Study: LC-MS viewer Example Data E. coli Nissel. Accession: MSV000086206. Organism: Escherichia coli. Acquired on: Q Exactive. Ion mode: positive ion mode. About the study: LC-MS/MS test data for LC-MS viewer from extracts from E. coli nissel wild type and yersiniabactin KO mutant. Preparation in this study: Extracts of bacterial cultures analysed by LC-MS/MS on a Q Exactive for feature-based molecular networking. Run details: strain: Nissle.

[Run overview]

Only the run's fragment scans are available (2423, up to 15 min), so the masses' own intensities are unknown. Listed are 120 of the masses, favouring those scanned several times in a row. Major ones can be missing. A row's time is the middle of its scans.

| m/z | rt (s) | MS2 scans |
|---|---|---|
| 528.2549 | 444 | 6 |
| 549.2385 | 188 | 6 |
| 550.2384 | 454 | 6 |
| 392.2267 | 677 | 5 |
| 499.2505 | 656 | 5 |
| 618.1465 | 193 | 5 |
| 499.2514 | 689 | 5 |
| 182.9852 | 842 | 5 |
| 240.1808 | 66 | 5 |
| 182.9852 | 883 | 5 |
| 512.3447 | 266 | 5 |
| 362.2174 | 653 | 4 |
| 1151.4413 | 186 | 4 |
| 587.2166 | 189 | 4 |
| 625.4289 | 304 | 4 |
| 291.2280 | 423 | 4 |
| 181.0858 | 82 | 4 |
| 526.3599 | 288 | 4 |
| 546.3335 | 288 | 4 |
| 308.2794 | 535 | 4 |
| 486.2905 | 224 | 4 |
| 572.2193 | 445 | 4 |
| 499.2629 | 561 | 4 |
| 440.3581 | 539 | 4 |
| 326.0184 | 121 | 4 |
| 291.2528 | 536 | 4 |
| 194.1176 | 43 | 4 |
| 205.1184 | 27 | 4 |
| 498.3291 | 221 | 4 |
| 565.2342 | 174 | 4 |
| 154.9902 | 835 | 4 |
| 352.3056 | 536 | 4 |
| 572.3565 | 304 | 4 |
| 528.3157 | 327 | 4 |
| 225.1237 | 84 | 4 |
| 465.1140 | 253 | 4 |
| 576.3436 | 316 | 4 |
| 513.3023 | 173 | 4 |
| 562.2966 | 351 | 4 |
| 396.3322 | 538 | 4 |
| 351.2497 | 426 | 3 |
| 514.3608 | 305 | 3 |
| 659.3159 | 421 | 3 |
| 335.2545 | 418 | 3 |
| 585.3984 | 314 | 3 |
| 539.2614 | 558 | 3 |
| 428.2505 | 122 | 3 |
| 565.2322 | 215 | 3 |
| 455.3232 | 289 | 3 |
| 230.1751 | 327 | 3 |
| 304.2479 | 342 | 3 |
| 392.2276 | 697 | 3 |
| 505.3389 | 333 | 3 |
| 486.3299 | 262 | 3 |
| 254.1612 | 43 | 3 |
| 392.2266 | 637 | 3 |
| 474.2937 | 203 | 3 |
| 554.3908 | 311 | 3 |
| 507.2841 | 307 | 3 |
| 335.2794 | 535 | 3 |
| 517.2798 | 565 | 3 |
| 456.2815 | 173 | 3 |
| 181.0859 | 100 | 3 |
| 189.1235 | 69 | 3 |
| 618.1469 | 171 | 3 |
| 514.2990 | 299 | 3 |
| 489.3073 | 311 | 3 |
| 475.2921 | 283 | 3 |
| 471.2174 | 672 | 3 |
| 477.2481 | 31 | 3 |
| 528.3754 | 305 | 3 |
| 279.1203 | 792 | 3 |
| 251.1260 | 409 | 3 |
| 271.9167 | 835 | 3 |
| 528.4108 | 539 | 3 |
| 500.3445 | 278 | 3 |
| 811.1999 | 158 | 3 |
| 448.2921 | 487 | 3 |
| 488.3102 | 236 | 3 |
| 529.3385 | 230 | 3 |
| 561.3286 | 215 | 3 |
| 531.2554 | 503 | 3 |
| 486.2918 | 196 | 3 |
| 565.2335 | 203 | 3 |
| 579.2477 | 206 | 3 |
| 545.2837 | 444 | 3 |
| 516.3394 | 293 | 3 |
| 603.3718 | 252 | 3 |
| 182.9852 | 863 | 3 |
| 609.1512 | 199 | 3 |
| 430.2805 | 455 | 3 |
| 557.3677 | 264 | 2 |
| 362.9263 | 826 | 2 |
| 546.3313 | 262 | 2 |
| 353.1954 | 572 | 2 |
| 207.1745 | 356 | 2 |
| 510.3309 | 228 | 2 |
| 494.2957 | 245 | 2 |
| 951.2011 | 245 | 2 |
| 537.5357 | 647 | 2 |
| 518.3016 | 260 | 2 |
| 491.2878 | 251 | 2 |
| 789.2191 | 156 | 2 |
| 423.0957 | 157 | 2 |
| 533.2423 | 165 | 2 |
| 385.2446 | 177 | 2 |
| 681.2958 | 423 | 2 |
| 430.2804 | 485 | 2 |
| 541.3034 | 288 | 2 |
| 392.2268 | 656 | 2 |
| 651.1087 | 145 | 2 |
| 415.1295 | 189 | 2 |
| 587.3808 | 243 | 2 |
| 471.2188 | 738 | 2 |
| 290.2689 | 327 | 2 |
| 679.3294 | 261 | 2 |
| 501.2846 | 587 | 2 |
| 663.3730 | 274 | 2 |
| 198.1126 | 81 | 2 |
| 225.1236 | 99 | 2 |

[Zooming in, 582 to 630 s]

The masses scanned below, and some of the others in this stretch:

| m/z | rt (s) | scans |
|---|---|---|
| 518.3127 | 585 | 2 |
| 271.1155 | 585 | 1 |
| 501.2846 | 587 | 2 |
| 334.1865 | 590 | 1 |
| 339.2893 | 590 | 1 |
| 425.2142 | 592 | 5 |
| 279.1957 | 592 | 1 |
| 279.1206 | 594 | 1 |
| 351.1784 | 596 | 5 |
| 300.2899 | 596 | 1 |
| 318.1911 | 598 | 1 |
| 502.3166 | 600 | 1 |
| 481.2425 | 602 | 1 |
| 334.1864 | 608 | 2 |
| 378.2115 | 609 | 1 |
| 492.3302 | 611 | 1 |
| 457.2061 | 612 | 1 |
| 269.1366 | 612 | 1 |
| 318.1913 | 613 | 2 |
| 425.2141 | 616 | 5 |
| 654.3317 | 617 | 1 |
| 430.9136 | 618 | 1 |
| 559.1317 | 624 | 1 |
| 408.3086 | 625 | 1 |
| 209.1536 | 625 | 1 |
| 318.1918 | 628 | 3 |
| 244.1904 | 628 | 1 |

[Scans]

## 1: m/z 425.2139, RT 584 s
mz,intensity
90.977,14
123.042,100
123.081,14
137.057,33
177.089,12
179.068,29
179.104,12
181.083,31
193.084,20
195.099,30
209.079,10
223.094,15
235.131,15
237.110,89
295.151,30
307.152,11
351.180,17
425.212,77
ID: C20H34NaO8+; most likely C20H34O8 as [M+Na]+. No structure assigned. Confidence 0.92.
Peak assignments:
123.042: C5H8NaO2+
123.081: C8H11O+
137.057: C6H10NaO2+
177.089: C9H14NaO2+
179.068: C8H12NaO3+
179.104: C9H16NaO2+
181.083: C8H14NaO3+
193.084: C9H14NaO3+
195.099: C9H16NaO3+
209.079: C9H14NaO4+
223.094: C10H16NaO4+
235.131: C12H20NaO3+
237.110: C11H18NaO4+
295.151: C14H24NaO5+
307.152: C15H24NaO5+
351.180: C19H27O6+
425.212: C20H34NaO8+ (precursor)

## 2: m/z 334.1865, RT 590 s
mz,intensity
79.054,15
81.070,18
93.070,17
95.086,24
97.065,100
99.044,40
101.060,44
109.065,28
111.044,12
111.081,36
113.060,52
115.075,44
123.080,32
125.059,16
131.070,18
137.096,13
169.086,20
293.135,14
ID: C15H28NO7+; most likely C15H24O7 as [M+NH4]+. No structure assigned. Confidence 0.92.
Peak assignments:
79.054: C6H7+
81.070: C6H9+
93.070: C7H9+
95.086: C7H11+
97.065: C6H9O+
99.044: C5H7O2+
101.060: C5H9O2+
109.065: C7H9O+
111.044: C6H7O2+
111.081: C7H11O+
113.060: C6H9O2+
115.075: C6H11O2+
123.080: C8H11O+
125.059: C7H9O2+
131.070: C6H11O3+
137.096: C9H13O+
169.086: C9H13O3+

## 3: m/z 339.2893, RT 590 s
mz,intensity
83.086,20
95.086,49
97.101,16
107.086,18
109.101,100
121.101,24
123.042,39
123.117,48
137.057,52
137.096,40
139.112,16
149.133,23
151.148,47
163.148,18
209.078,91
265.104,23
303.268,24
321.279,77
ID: Composition C21H39O3+; not identified further. Confidence 0.99.
Peak assignments:
83.086: C6H11+
95.086: C7H11+
97.101: C7H13+
107.086: C8H11+
109.101: C8H13+
121.101: C9H13+
123.117: C9H15+
137.096: C9H13O+
139.112: C9H15O+
149.133: C11H17+
151.148: C11H19+
163.148: C12H19+
303.268: C21H35O+
321.279: C21H37O2+

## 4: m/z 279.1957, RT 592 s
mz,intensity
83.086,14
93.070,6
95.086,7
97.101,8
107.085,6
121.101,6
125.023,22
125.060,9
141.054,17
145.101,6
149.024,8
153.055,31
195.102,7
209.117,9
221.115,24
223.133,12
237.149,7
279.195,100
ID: Composition C17H27O3+; not identified further. Confidence 1.00.
Chance of each structure for C17H26O3 [M+H]+:
0.10 4-methoxy-6-undec-10-enylpyran-2-one, C=CCCCCCCCCCc1cc(OC)cc(=O)o1
0.90 other
Peak assignments:
83.086: C6H11+
93.070: C7H9+
95.086: C7H11+
97.101: C7H13+
107.085: C8H11+
121.101: C9H13+
125.023: C6H5O3+
125.060: C7H9O2+
141.054: C7H9O3+
145.101: C11H13+
153.055: C8H9O3+
195.102: C11H15O3+
209.117: C12H17O3+
223.133: C13H19O3+
237.149: C14H21O3+
279.195: C17H27O3+ (precursor)

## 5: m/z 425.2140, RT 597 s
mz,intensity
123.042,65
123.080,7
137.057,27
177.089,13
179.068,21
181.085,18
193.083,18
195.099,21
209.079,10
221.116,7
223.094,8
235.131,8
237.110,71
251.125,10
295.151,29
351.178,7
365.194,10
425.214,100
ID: C20H34NaO8+; most likely C20H34O8 as [M+Na]+. No structure assigned. Confidence 0.91.
Peak assignments:
123.042: C5H8NaO2+
123.080: C8H11O+
137.057: C6H10NaO2+
177.089: C9H14NaO2+
179.068: C8H12NaO3+
193.083: C9H14NaO3+
195.099: C9H16NaO3+
209.079: C9H14NaO4+
223.094: C10H16NaO4+
235.131: C12H20NaO3+
237.110: C11H18NaO4+
251.125: C12H20NaO4+
295.151: C14H24NaO5+
351.178: C17H28NaO6+
365.194: C18H30NaO6+
425.214: C20H34NaO8+ (precursor)

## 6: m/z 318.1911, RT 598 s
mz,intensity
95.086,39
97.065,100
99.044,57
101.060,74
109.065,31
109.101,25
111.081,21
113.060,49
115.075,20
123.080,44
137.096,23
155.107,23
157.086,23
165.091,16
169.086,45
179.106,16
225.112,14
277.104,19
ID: C15H28NO6+; most likely C15H24O6 as [M+NH4]+. No structure assigned. Confidence 0.91.
Peak assignments:
95.086: C7H11+
97.065: C6H9O+
99.044: C5H7O2+
101.060: C5H9O2+
109.065: C7H9O+
109.101: C8H13+
111.081: C7H11O+
113.060: C6H9O2+
115.075: C6H11O2+
123.080: C8H11O+
137.096: C9H13O+
155.107: C9H15O2+
157.086: C8H13O3+
165.091: C10H13O2+
169.086: C9H13O3+
225.112: C12H17O4+

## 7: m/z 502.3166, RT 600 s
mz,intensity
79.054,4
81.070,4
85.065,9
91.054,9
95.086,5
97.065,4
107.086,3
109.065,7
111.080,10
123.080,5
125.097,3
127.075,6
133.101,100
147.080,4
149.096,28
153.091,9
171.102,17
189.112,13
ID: Level 3: C29H40O6 | [M+NH4]+ | CCCc1ccc(C2OC(C(O)CO)C3OC(c4ccc(CCC)cc4)OC(CCC)C3O2)cc1 or isomer.
Peak assignments:
79.054: C6H7+
85.065: C5H9O+
91.054: C7H7+
109.065: C7H9O+
133.101: C10H13+
147.080: C10H11O+
149.096: C10H13O+
153.091: C9H13O2+
171.102: C9H15O3+
189.112: C9H17O4+

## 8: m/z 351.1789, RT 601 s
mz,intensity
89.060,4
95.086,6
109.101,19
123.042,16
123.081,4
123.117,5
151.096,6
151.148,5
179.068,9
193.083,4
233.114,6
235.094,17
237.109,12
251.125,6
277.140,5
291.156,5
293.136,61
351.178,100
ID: C17H28NaO6+; most likely C17H28O6 as [M+Na]+. No structure assigned. Confidence 0.90.
Peak assignments:
89.060: C4H9O2+
95.086: C7H11+
109.101: C8H13+
123.042: C5H8NaO2+
123.081: C8H11O+
123.117: C9H15+
151.096: C6H15O4+
151.148: C11H19+
179.068: C8H12NaO3+
193.083: C9H14NaO3+
233.114: C12H18NaO3+
235.094: C11H16NaO4+
237.109: C11H18NaO4+
251.125: C12H20NaO4+
277.140: C14H22NaO4+
291.156: C15H24NaO4+
293.136: C14H22NaO5+
351.178: C17H28NaO6+ (precursor)

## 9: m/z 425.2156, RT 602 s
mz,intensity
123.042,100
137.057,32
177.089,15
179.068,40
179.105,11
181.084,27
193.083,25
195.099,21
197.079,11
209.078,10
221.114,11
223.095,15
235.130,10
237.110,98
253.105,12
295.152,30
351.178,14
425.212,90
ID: C20H34NaO8+; most likely C20H34O8 as [M+Na]+. No structure assigned. Confidence 0.92.
Peak assignments:
123.042: C5H8NaO2+
137.057: C6H10NaO2+
177.089: C9H14NaO2+
179.068: C8H12NaO3+
179.105: C9H16NaO2+
181.084: C8H14NaO3+
193.083: C9H14NaO3+
195.099: C9H16NaO3+
197.079: C8H14NaO4+
209.078: C9H14NaO4+
221.114: C11H18NaO3+
223.095: C10H16NaO4+
235.130: C12H20NaO3+
237.110: C11H18NaO4+
253.105: C11H18NaO5+
295.152: C14H24NaO5+
351.178: C17H28NaO6+
425.212: C20H34NaO8+ (precursor)

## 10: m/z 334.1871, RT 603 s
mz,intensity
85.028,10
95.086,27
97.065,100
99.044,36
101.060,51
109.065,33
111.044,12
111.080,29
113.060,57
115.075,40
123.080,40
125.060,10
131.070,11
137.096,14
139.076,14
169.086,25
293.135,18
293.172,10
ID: C15H28NO7+; most likely C15H24O7 as [M+NH4]+. No structure assigned. Confidence 0.91.
Peak assignments:
85.028: C4H5O2+
95.086: C7H11+
97.065: C6H9O+
99.044: C5H7O2+
101.060: C5H9O2+
109.065: C7H9O+
111.044: C6H7O2+
111.080: C7H11O+
113.060: C6H9O2+
115.075: C6H11O2+
123.080: C8H11O+
125.060: C7H9O2+
131.070: C6H11O3+
137.096: C9H13O+
139.076: C8H11O2+
169.086: C9H13O3+

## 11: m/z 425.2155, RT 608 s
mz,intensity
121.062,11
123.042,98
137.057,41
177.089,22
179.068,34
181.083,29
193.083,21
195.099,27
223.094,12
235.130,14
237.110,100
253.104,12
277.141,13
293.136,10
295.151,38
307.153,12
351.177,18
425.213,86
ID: C20H34NaO8+; most likely C20H34O8 as [M+Na]+. No structure assigned. Confidence 0.93.
Peak assignments:
121.062: C6H10NaO+
123.042: C5H8NaO2+
137.057: C6H10NaO2+
177.089: C9H14NaO2+
179.068: C8H12NaO3+
181.083: C8H14NaO3+
193.083: C9H14NaO3+
195.099: C9H16NaO3+
223.094: C10H16NaO4+
235.130: C12H20NaO3+
237.110: C11H18NaO4+
253.104: C11H18NaO5+
277.141: C14H22NaO4+
293.136: C14H22NaO5+
295.151: C14H24NaO5+
307.153: C15H24NaO5+
351.177: C17H28NaO6+
425.213: C20H34NaO8+ (precursor)

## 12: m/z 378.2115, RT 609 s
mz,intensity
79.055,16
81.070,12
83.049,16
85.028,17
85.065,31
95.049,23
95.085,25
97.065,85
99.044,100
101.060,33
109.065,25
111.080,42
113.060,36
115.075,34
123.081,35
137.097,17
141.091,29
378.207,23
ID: Composition C17H32NO8+; not identified further. Confidence 0.95.
Chance of each structure for C17H28O8 [M+NH4]+:
0.25 C(OCC(COCC1CO1)(COCC1CO1)COCC1CO1)C1CO1
0.75 other
Peak assignments:
79.055: C6H7+
81.070: C6H9+
83.049: C5H7O+
85.028: C4H5O2+
85.065: C5H9O+
95.049: C6H7O+
95.085: C7H11+
97.065: C6H9O+
99.044: C5H7O2+
101.060: C5H9O2+
109.065: C7H9O+
111.080: C7H11O+
113.060: C6H9O2+
115.075: C6H11O2+
123.081: C8H11O+
137.097: C9H13O+
141.091: C8H13O2+

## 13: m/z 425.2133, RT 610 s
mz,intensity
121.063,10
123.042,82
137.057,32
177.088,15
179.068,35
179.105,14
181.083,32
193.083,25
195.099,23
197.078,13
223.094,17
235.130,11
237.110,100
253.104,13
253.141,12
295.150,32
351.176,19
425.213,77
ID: C20H34NaO8+; most likely C20H34O8 as [M+Na]+. No structure assigned. Confidence 0.93.
Peak assignments:
121.063: C6H10NaO+
123.042: C5H8NaO2+
137.057: C6H10NaO2+
177.088: C9H14NaO2+
179.068: C8H12NaO3+
179.105: C9H16NaO2+
181.083: C8H14NaO3+
193.083: C9H14NaO3+
195.099: C9H16NaO3+
197.078: C8H14NaO4+
223.094: C10H16NaO4+
235.130: C12H20NaO3+
237.110: C11H18NaO4+
253.104: C11H18NaO5+
253.141: C12H22NaO4+
425.213: C20H34NaO8+ (precursor)

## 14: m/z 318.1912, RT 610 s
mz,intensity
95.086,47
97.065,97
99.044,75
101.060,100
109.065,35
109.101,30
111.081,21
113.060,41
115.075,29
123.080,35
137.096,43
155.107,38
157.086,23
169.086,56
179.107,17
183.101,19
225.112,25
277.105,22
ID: Composition C15H28NO6+; not identified further. Confidence 0.94.
Peak assignments:
95.086: C7H11+
97.065: C6H9O+
99.044: C5H7O2+
101.060: C5H9O2+
109.065: C7H9O+
109.101: C8H13+
111.081: C7H11O+
113.060: C6H9O2+
115.075: C6H11O2+
123.080: C8H11O+
137.096: C9H13O+
155.107: C9H15O2+
157.086: C8H13O3+
169.086: C9H13O3+
183.101: C10H15O3+
225.112: C12H17O4+

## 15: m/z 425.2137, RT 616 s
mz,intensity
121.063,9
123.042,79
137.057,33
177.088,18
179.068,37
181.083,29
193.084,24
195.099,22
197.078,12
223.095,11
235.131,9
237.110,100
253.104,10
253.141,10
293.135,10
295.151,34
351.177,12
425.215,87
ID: C20H34NaO8+; most likely C20H34O8 as [M+Na]+. No structure assigned. Confidence 0.93.
Peak assignments:
121.063: C6H10NaO+
123.042: C5H8NaO2+
137.057: C6H10NaO2+
177.088: C9H14NaO2+
179.068: C8H12NaO3+
181.083: C8H14NaO3+
193.084: C9H14NaO3+
195.099: C9H16NaO3+
197.078: C8H14NaO4+
223.095: C10H16NaO4+
235.131: C12H20NaO3+
237.110: C11H18NaO4+
253.141: C12H22NaO4+
293.135: C14H22NaO5+
295.151: C14H24NaO5+
351.177: C17H28NaO6+
425.215: C20H34NaO8+ (precursor)

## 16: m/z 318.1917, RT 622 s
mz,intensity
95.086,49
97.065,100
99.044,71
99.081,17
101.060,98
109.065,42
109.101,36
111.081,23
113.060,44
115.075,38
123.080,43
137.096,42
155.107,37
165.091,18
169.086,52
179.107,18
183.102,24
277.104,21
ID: C15H28NO6+; most likely C15H24O6 as [M+NH4]+. No structure assigned. Confidence 0.93.
Peak assignments:
95.086: C7H11+
97.065: C6H9O+
99.044: C5H7O2+
99.081: C6H11O+
101.060: C5H9O2+
109.065: C7H9O+
109.101: C8H13+
111.081: C7H11O+
113.060: C6H9O2+
115.075: C6H11O2+
123.080: C8H11O+
137.096: C9H13O+
155.107: C9H15O2+
165.091: C10H13O2+
169.086: C9H13O3+
183.102: C10H15O3+

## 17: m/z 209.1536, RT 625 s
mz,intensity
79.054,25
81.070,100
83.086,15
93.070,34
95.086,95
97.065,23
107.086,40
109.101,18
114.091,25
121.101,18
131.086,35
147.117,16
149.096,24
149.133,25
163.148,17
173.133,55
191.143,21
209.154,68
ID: Composition C13H21O2+; not identified further. Confidence 1.00.
Peak assignments:
79.054: C6H7+
81.070: C6H9+
83.086: C6H11+
93.070: C7H9+
95.086: C7H11+
97.065: C6H9O+
107.086: C8H11+
109.101: C8H13+
121.101: C9H13+
131.086: C10H11+
147.117: C11H15+
149.096: C10H13O+
149.133: C11H17+
163.148: C12H19+
173.133: C13H17+
191.143: C13H19O+
209.154: C13H21O2+ (precursor)

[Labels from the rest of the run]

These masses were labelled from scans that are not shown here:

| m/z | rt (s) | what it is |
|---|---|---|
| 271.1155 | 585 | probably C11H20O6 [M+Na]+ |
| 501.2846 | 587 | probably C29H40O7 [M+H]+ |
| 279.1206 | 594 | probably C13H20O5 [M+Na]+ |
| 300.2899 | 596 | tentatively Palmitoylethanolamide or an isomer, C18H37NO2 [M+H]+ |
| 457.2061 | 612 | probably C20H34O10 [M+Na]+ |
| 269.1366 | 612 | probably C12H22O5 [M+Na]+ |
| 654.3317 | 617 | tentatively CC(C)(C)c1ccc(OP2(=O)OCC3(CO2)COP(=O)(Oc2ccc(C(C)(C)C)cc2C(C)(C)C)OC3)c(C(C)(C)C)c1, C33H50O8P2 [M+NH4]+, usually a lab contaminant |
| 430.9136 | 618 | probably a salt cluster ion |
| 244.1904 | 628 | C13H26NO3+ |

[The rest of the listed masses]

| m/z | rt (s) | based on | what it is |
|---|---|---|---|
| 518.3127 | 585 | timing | probably [M+NH4]+ of the molecule that gives 501.2846 (C29H40O7) |
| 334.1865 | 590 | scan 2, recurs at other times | probably C15H24O7 [M+NH4]+ (perhaps background, or a peak's tail) |
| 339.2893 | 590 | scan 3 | C21H39O3+ |
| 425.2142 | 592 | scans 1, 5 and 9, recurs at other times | probably C20H34O8 [M+Na]+ (perhaps background, or a peak's tail) |
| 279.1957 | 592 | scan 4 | C17H27O3+ |
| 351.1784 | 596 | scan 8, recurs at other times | probably C17H28O6 [M+Na]+ (perhaps background, or a peak's tail) |
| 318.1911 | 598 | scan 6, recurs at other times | probably C15H24O6 [M+NH4]+ (perhaps background, or a peak's tail) |
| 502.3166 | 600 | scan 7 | tentatively CCCc1ccc(C2OC(C(O)CO)C3OC(c4ccc(CCC)cc4)OC(CCC)C3O2)cc1 or an isomer, C29H40O6 [M+NH4]+ |
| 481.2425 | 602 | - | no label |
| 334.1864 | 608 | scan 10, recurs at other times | probably C15H24O7 [M+NH4]+ (perhaps background, or a peak's tail) |
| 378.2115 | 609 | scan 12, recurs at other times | C17H32NO8+ (perhaps background, or a peak's tail) |
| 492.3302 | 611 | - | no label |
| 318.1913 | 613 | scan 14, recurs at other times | C15H28NO6+ (perhaps background, or a peak's tail) |
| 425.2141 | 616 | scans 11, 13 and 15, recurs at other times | probably C20H34O8 [M+Na]+ (perhaps background, or a peak's tail) |
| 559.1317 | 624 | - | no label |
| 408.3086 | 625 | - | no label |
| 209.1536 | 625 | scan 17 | C13H21O2+ |
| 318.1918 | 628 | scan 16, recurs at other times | probably C15H24O6 [M+NH4]+ (perhaps background, or a peak's tail) |

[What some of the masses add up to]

- At 587 s, 2 masses probably come from one molecule, C29H40O7: 501.2846 [M+H]+ and 518.3127 [M+NH4]+.